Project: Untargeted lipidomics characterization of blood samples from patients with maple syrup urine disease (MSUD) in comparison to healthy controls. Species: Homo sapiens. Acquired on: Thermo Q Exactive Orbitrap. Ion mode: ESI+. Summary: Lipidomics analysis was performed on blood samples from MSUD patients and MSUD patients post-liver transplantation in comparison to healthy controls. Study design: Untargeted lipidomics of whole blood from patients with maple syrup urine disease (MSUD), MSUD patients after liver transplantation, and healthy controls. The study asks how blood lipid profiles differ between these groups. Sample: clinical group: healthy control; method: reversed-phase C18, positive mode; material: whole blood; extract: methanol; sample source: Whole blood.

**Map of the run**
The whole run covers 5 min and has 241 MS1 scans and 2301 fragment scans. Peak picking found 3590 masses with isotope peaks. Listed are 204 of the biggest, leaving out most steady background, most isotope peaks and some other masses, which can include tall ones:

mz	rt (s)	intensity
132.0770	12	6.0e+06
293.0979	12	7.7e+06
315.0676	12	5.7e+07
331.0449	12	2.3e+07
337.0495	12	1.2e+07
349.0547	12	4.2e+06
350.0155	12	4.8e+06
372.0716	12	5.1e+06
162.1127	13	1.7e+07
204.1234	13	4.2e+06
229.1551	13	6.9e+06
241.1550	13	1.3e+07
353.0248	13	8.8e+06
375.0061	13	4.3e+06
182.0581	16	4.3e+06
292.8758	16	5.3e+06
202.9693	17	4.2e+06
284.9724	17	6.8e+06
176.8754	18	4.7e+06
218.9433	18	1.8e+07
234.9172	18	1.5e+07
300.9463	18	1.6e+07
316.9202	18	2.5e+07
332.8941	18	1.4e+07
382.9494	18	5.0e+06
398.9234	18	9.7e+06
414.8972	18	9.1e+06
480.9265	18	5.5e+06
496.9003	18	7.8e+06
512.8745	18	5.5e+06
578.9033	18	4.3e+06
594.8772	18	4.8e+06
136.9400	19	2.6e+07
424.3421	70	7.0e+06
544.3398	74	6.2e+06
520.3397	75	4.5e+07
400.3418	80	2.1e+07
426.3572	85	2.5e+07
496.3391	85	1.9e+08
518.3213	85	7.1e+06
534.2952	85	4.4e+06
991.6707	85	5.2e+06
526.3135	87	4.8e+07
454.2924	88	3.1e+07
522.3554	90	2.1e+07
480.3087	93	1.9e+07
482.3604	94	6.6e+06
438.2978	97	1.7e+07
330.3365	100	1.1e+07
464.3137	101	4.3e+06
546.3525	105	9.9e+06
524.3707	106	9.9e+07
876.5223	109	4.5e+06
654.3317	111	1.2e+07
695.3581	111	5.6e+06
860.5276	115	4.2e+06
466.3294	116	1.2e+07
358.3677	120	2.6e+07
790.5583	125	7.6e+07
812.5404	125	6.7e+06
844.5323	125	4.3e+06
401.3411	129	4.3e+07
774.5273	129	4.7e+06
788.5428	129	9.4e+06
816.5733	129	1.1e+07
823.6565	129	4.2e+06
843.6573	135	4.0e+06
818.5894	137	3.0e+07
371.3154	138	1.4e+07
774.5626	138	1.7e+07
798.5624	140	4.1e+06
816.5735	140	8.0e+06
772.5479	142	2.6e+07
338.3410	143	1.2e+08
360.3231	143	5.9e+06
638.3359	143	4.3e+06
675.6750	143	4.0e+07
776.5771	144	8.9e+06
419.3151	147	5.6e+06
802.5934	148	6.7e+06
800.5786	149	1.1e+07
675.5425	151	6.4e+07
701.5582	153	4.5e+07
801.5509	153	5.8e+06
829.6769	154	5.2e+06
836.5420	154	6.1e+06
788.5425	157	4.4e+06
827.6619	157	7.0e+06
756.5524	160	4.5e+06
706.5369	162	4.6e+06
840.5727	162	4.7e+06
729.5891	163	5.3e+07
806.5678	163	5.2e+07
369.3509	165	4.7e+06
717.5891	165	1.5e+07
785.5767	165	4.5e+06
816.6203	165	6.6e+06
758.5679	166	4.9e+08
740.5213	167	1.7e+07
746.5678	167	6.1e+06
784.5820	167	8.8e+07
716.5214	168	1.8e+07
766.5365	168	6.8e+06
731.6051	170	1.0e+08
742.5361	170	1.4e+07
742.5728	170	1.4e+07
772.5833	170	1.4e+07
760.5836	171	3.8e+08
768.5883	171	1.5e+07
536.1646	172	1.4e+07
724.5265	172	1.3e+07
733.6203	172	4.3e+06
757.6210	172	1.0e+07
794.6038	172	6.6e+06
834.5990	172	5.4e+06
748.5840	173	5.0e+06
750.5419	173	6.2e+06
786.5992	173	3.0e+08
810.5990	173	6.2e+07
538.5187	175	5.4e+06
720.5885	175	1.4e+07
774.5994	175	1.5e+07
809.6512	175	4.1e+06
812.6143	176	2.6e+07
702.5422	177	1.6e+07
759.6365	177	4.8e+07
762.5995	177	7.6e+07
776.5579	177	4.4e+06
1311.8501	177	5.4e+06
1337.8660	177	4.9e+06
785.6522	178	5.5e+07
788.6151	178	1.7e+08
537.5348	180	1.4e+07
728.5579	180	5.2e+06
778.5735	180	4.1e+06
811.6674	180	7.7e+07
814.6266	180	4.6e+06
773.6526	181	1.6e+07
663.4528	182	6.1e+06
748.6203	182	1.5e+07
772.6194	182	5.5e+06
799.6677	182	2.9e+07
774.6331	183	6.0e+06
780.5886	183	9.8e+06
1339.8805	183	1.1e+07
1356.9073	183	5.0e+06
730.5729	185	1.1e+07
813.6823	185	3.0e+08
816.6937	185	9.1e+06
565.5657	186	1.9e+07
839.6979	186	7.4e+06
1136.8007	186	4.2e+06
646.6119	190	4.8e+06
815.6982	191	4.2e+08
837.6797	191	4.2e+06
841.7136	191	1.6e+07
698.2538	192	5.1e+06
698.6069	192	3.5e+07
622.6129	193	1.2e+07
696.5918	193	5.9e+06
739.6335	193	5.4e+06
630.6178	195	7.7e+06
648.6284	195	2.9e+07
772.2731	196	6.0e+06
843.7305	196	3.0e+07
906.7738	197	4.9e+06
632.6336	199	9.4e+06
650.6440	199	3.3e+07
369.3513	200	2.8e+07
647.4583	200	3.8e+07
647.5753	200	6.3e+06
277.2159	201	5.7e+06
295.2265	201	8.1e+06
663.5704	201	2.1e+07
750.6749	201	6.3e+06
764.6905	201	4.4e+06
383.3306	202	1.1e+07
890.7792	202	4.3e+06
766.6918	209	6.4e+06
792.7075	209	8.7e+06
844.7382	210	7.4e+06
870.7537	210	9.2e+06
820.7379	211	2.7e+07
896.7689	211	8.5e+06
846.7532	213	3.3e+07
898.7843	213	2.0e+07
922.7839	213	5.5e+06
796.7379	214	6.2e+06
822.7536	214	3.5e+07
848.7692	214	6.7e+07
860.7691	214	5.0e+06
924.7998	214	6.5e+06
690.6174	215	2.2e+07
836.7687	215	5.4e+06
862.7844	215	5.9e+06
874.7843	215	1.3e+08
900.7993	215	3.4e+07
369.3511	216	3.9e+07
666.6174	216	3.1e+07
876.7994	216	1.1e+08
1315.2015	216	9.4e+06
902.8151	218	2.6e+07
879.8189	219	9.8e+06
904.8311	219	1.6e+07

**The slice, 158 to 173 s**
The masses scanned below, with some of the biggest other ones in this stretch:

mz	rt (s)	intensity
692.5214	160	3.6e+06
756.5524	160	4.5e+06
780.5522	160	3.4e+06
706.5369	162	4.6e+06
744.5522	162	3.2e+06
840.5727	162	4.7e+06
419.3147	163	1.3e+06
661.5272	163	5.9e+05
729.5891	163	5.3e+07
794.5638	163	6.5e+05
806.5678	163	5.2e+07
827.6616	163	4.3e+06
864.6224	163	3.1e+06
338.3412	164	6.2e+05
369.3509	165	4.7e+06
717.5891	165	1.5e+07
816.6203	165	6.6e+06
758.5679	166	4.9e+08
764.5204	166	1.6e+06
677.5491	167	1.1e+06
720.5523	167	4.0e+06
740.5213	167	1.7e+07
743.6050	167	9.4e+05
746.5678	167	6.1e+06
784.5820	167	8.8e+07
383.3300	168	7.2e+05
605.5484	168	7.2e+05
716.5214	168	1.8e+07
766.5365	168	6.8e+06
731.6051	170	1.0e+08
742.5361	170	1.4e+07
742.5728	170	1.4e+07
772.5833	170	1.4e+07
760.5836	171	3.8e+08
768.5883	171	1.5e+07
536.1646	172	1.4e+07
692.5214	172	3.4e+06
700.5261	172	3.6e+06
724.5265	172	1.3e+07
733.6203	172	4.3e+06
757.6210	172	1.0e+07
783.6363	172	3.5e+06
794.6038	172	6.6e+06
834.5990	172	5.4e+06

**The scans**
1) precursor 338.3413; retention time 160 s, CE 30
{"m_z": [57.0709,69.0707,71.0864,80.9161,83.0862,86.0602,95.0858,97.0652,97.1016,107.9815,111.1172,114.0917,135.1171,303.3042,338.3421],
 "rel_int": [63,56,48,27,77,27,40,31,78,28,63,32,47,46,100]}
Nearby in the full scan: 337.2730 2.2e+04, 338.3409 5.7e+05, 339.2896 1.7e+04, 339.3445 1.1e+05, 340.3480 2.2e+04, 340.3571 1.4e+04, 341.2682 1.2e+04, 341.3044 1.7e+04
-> Likely the lipid FA 22:1 amide (C22H43NO, [M+H]+).
Peaks:
338.3421 C22H44NO+ (precursor)
135.1171 C10H15+
114.0917 C6H12NO+
111.1172 C8H15+
97.1016 C7H13+
97.0652 C6H9O+
95.0858 C7H11+
86.0602 C4H8NO+
83.0862 C6H11+
71.0864 C5H11+
69.0707 C5H9+
57.0709 C4H9+

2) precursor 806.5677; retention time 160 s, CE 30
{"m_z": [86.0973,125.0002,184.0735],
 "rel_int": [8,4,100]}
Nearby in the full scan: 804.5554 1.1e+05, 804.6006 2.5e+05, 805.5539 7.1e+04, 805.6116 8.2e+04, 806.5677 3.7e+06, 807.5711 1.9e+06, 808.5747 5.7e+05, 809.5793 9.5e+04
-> PC 38:6, C46H80NO8P, [M+H]+; phosphatidylcholine by its class-specific fragments. Only the total of carbons and double bonds is known.
Peaks:
184.0735 C5H15NO4P+
86.0973 C5H12N+

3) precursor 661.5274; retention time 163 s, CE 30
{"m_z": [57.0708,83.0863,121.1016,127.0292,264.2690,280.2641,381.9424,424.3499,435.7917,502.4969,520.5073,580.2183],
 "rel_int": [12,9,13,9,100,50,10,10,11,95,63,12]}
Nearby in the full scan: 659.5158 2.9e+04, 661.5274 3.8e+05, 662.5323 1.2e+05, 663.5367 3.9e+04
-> Likely the lipid PE-Cer 34:1;O2 (C36H73N2O6P, [M+H]+).

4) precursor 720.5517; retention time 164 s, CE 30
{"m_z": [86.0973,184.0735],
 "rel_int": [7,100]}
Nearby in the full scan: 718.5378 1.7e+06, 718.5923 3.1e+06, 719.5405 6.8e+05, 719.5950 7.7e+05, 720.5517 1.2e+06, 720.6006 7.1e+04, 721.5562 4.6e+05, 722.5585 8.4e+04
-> Lipid: PC 31:0 (C39H78NO8P, [M+H]+). Sum composition; the individual chains are not resolved.
Peaks:
184.0735 C5H15NO4P+
86.0973 C5H12N+

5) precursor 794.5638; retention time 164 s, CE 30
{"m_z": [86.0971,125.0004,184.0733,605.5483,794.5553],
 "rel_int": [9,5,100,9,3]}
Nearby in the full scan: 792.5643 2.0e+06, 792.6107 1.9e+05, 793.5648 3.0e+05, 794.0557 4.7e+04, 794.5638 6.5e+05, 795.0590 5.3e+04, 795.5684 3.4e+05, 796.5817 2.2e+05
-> Likely formula C45H80NO8P ([M+H]+, ion C45H81NO8P+).
Peaks:
184.0733 C5H15NO4P+
125.0004 C2H6O4P+
86.0971 C5H12N+

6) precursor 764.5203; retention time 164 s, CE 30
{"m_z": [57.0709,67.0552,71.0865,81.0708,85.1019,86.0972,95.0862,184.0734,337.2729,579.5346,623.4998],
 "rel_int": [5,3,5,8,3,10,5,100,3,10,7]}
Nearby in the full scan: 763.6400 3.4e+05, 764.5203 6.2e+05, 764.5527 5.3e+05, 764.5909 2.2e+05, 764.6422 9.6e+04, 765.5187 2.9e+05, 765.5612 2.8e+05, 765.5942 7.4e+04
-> Composition C43H75NO8P+; not identified further. Likely class: Glycerophospholipids.
Peaks:
184.0734 C5H15NO4P+
95.0862 C7H11+
86.0972 C5H12N+
81.0708 C6H9+
71.0865 C5H11+
57.0709 C4H9+

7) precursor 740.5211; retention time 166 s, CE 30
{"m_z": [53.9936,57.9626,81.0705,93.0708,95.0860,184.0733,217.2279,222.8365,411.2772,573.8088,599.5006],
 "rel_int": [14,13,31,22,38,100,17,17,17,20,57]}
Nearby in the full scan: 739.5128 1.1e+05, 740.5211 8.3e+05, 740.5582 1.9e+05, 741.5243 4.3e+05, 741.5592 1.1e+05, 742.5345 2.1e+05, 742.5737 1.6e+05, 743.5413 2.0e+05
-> Composition C41H75NO8P+; not identified further.
Peaks:
95.0860 C7H11+
93.0708 C7H9+
81.0705 C6H9+

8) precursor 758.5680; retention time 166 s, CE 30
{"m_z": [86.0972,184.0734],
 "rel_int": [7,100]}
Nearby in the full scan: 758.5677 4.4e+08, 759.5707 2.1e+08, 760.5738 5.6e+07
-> [M+H]+ of PC 34:2, C42H80NO8P.
Peaks:
184.0734 C5H15NO4P+
86.0972 C5H12N+

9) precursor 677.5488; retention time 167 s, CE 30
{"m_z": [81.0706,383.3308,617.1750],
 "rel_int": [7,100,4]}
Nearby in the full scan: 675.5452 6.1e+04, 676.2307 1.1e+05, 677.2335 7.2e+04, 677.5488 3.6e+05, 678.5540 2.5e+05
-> Ion formula probably C43H74NaO4+. Another ion of the same compound would help confirm this.
Peaks:
383.3308 C25H44NaO+
81.0706 C6H9+

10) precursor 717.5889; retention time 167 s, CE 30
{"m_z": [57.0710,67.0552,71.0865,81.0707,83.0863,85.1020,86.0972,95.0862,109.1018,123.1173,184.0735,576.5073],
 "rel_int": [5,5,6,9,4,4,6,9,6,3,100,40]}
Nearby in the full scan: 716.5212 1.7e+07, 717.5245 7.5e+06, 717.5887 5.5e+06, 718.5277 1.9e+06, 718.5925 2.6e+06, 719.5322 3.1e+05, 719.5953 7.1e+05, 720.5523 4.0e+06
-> Likely formula C40H81N2O6P ([M+H]+, ion C40H82N2O6P+).
Peaks:
184.0735 C5H15NO4P+
109.1018 C8H13+
95.0862 C7H11+
86.0972 C5H12N+
81.0707 C6H9+
71.0865 C5H11+
67.0552 C5H7+
57.0710 C4H9+

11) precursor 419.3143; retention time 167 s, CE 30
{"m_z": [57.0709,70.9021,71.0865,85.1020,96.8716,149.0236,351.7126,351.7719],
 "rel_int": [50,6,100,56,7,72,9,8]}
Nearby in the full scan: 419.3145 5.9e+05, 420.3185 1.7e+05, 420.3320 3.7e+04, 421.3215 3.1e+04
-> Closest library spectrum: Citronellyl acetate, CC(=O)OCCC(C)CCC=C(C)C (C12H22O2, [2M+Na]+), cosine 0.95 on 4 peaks; too weak to name it. Ranked ion formulas (unconfirmed): C26H43O4+ 0.84. If C26H43O4+: peaks explained: 149.0236 C8H5O3+, 85.1020 C6H13+, 71.0865 C5H11+, 57.0709 C4H9+.

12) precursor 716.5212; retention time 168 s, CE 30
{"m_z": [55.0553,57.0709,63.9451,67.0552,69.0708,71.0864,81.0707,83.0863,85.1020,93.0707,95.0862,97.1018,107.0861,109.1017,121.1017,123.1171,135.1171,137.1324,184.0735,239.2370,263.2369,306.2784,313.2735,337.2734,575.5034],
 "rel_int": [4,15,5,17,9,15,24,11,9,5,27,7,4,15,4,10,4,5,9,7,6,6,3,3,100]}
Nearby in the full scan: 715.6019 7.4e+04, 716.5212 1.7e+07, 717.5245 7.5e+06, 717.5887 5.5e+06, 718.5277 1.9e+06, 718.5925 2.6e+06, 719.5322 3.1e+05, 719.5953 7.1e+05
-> Composition C37H76NNaO8P+; not identified further. Another ion of the same compound would help confirm this.
Peaks:
575.5034 C35H68NaO4+ loss of C2H8NO4P
306.2784 C18H37NNaO+
263.2369 C16H32NaO+
137.1324 C10H17+
123.1171 C9H15+
109.1017 C8H13+
107.0861 C8H11+
97.1018 C7H13+
95.0862 C7H11+
93.0707 C7H9+
85.1020 C6H13+
83.0863 C6H11+
81.0707 C6H9+
71.0864 C5H11+
69.0708 C5H9+
67.0552 C5H7+
57.0709 C4H9+
55.0553 C4H7+

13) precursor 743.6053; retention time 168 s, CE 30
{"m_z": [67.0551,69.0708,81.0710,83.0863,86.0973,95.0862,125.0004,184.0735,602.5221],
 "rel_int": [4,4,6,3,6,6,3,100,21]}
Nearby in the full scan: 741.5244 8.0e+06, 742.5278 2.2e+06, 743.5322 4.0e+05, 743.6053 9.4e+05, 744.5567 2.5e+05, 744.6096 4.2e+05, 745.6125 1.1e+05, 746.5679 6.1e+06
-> Level 3: SM 37:2;O2 | C42H83N2O6P | [M+H]+.
Peaks:
184.0735 C5H15NO4P+
95.0862 C7H11+
86.0973 C5H12N+
81.0710 C6H9+
67.0551 C5H7+

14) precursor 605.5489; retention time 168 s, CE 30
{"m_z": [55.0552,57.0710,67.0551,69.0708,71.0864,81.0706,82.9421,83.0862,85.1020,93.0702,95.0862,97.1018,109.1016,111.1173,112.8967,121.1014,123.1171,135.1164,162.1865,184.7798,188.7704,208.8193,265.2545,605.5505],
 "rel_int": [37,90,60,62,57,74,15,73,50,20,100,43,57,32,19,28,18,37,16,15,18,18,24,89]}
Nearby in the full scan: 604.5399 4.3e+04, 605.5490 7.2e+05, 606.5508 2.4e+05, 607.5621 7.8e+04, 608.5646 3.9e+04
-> Likely formula C39H74O5 ([M+H-H2O]+, ion C39H73O4+).
Peaks:
605.5505 C39H73O4+ (precursor)
265.2545 C18H33O+
123.1171 C9H15+
121.1014 C9H13+
111.1173 C8H15+
109.1016 C8H13+
97.1018 C7H13+
95.0862 C7H11+
93.0702 C7H9+
85.1020 C6H13+
83.0862 C6H11+
81.0706 C6H9+
71.0864 C5H11+
69.0708 C5H9+
67.0551 C5H7+
57.0710 C4H9+
55.0552 C4H7+

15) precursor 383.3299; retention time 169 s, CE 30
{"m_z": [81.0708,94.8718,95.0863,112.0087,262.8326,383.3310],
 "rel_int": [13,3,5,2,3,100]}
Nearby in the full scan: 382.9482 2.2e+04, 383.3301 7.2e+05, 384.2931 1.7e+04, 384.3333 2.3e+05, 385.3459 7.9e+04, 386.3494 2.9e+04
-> Ion formula probably C27H43O+.
Peaks:
383.3310 C27H43O+ (precursor)
95.0863 C7H11+
81.0708 C6H9+

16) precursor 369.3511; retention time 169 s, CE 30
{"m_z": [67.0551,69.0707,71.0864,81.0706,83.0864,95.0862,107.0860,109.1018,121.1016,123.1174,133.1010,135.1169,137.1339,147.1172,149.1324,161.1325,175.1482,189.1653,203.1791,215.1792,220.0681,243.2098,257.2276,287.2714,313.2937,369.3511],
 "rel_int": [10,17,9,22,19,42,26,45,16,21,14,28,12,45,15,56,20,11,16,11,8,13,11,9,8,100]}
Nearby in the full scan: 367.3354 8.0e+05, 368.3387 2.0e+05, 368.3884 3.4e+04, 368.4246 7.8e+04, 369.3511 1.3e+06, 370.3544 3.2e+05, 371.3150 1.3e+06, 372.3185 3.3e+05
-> Fragments with one fitting formula: 147.1172 C11H15+, 137.1339 C10H17+, 135.1169 C10H15+, 123.1174 C9H15+, 121.1016 C9H13+, 109.1018 C8H13+, 107.0860 C8H11+, 95.0862 C7H11+, 83.0864 C6H11+, 81.0706 C6H9+, 71.0864 C5H11+, 69.0707 C5H9+, 67.0551 C5H7+.

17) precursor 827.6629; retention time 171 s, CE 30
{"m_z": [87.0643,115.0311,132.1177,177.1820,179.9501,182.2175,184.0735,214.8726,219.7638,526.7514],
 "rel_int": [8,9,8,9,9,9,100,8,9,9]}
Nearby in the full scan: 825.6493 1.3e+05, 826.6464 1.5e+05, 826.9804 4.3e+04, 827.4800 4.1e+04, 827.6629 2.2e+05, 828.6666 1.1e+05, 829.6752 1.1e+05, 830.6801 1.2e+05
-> Ion formula probably C47H92N2O7P+.
Peaks:
184.0735 C5H15NO4P+

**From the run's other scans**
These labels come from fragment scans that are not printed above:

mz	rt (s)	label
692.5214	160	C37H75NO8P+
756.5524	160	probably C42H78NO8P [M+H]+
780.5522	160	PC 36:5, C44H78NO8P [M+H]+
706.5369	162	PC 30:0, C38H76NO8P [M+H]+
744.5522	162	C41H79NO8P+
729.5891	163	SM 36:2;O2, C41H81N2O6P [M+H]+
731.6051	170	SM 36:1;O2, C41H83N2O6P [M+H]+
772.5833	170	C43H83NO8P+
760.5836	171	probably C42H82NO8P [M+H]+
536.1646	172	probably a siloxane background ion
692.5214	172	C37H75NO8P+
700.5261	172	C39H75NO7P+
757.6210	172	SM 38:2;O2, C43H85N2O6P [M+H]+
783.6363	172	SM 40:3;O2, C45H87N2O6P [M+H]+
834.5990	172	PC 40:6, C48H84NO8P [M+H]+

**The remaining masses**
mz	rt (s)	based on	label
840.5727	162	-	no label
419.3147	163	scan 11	no label
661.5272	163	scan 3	likely PE-Cer 34:1;O2, C36H73N2O6P [M+H]+
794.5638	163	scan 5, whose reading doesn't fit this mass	no label
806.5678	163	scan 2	PC 38:6, C46H80NO8P [M+H]+
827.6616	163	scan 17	tentatively C47H92N2O7P+
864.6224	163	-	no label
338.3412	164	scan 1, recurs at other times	likely FA 22:1 amide, C22H43NO [M+H]+, usually a lab contaminant (perhaps background, or a peak's tail)
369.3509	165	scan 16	no label
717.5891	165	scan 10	probably C40H81N2O6P [M+H]+
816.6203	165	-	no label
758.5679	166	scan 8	PC 34:2, C42H80NO8P [M+H]+
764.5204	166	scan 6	C43H75NO8P+
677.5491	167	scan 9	tentatively C43H74NaO4+
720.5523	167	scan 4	PC 31:0, C39H78NO8P [M+H]+
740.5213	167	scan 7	C41H75NO8P+
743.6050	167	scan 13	SM 37:2;O2, C42H83N2O6P [M+H]+
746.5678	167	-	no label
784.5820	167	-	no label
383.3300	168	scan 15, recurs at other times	tentatively C27H43O+ (perhaps background, or a peak's tail)
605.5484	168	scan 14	probably C39H74O5 [M+H-H2O]+
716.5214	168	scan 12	probably C37H76NNaO8P+
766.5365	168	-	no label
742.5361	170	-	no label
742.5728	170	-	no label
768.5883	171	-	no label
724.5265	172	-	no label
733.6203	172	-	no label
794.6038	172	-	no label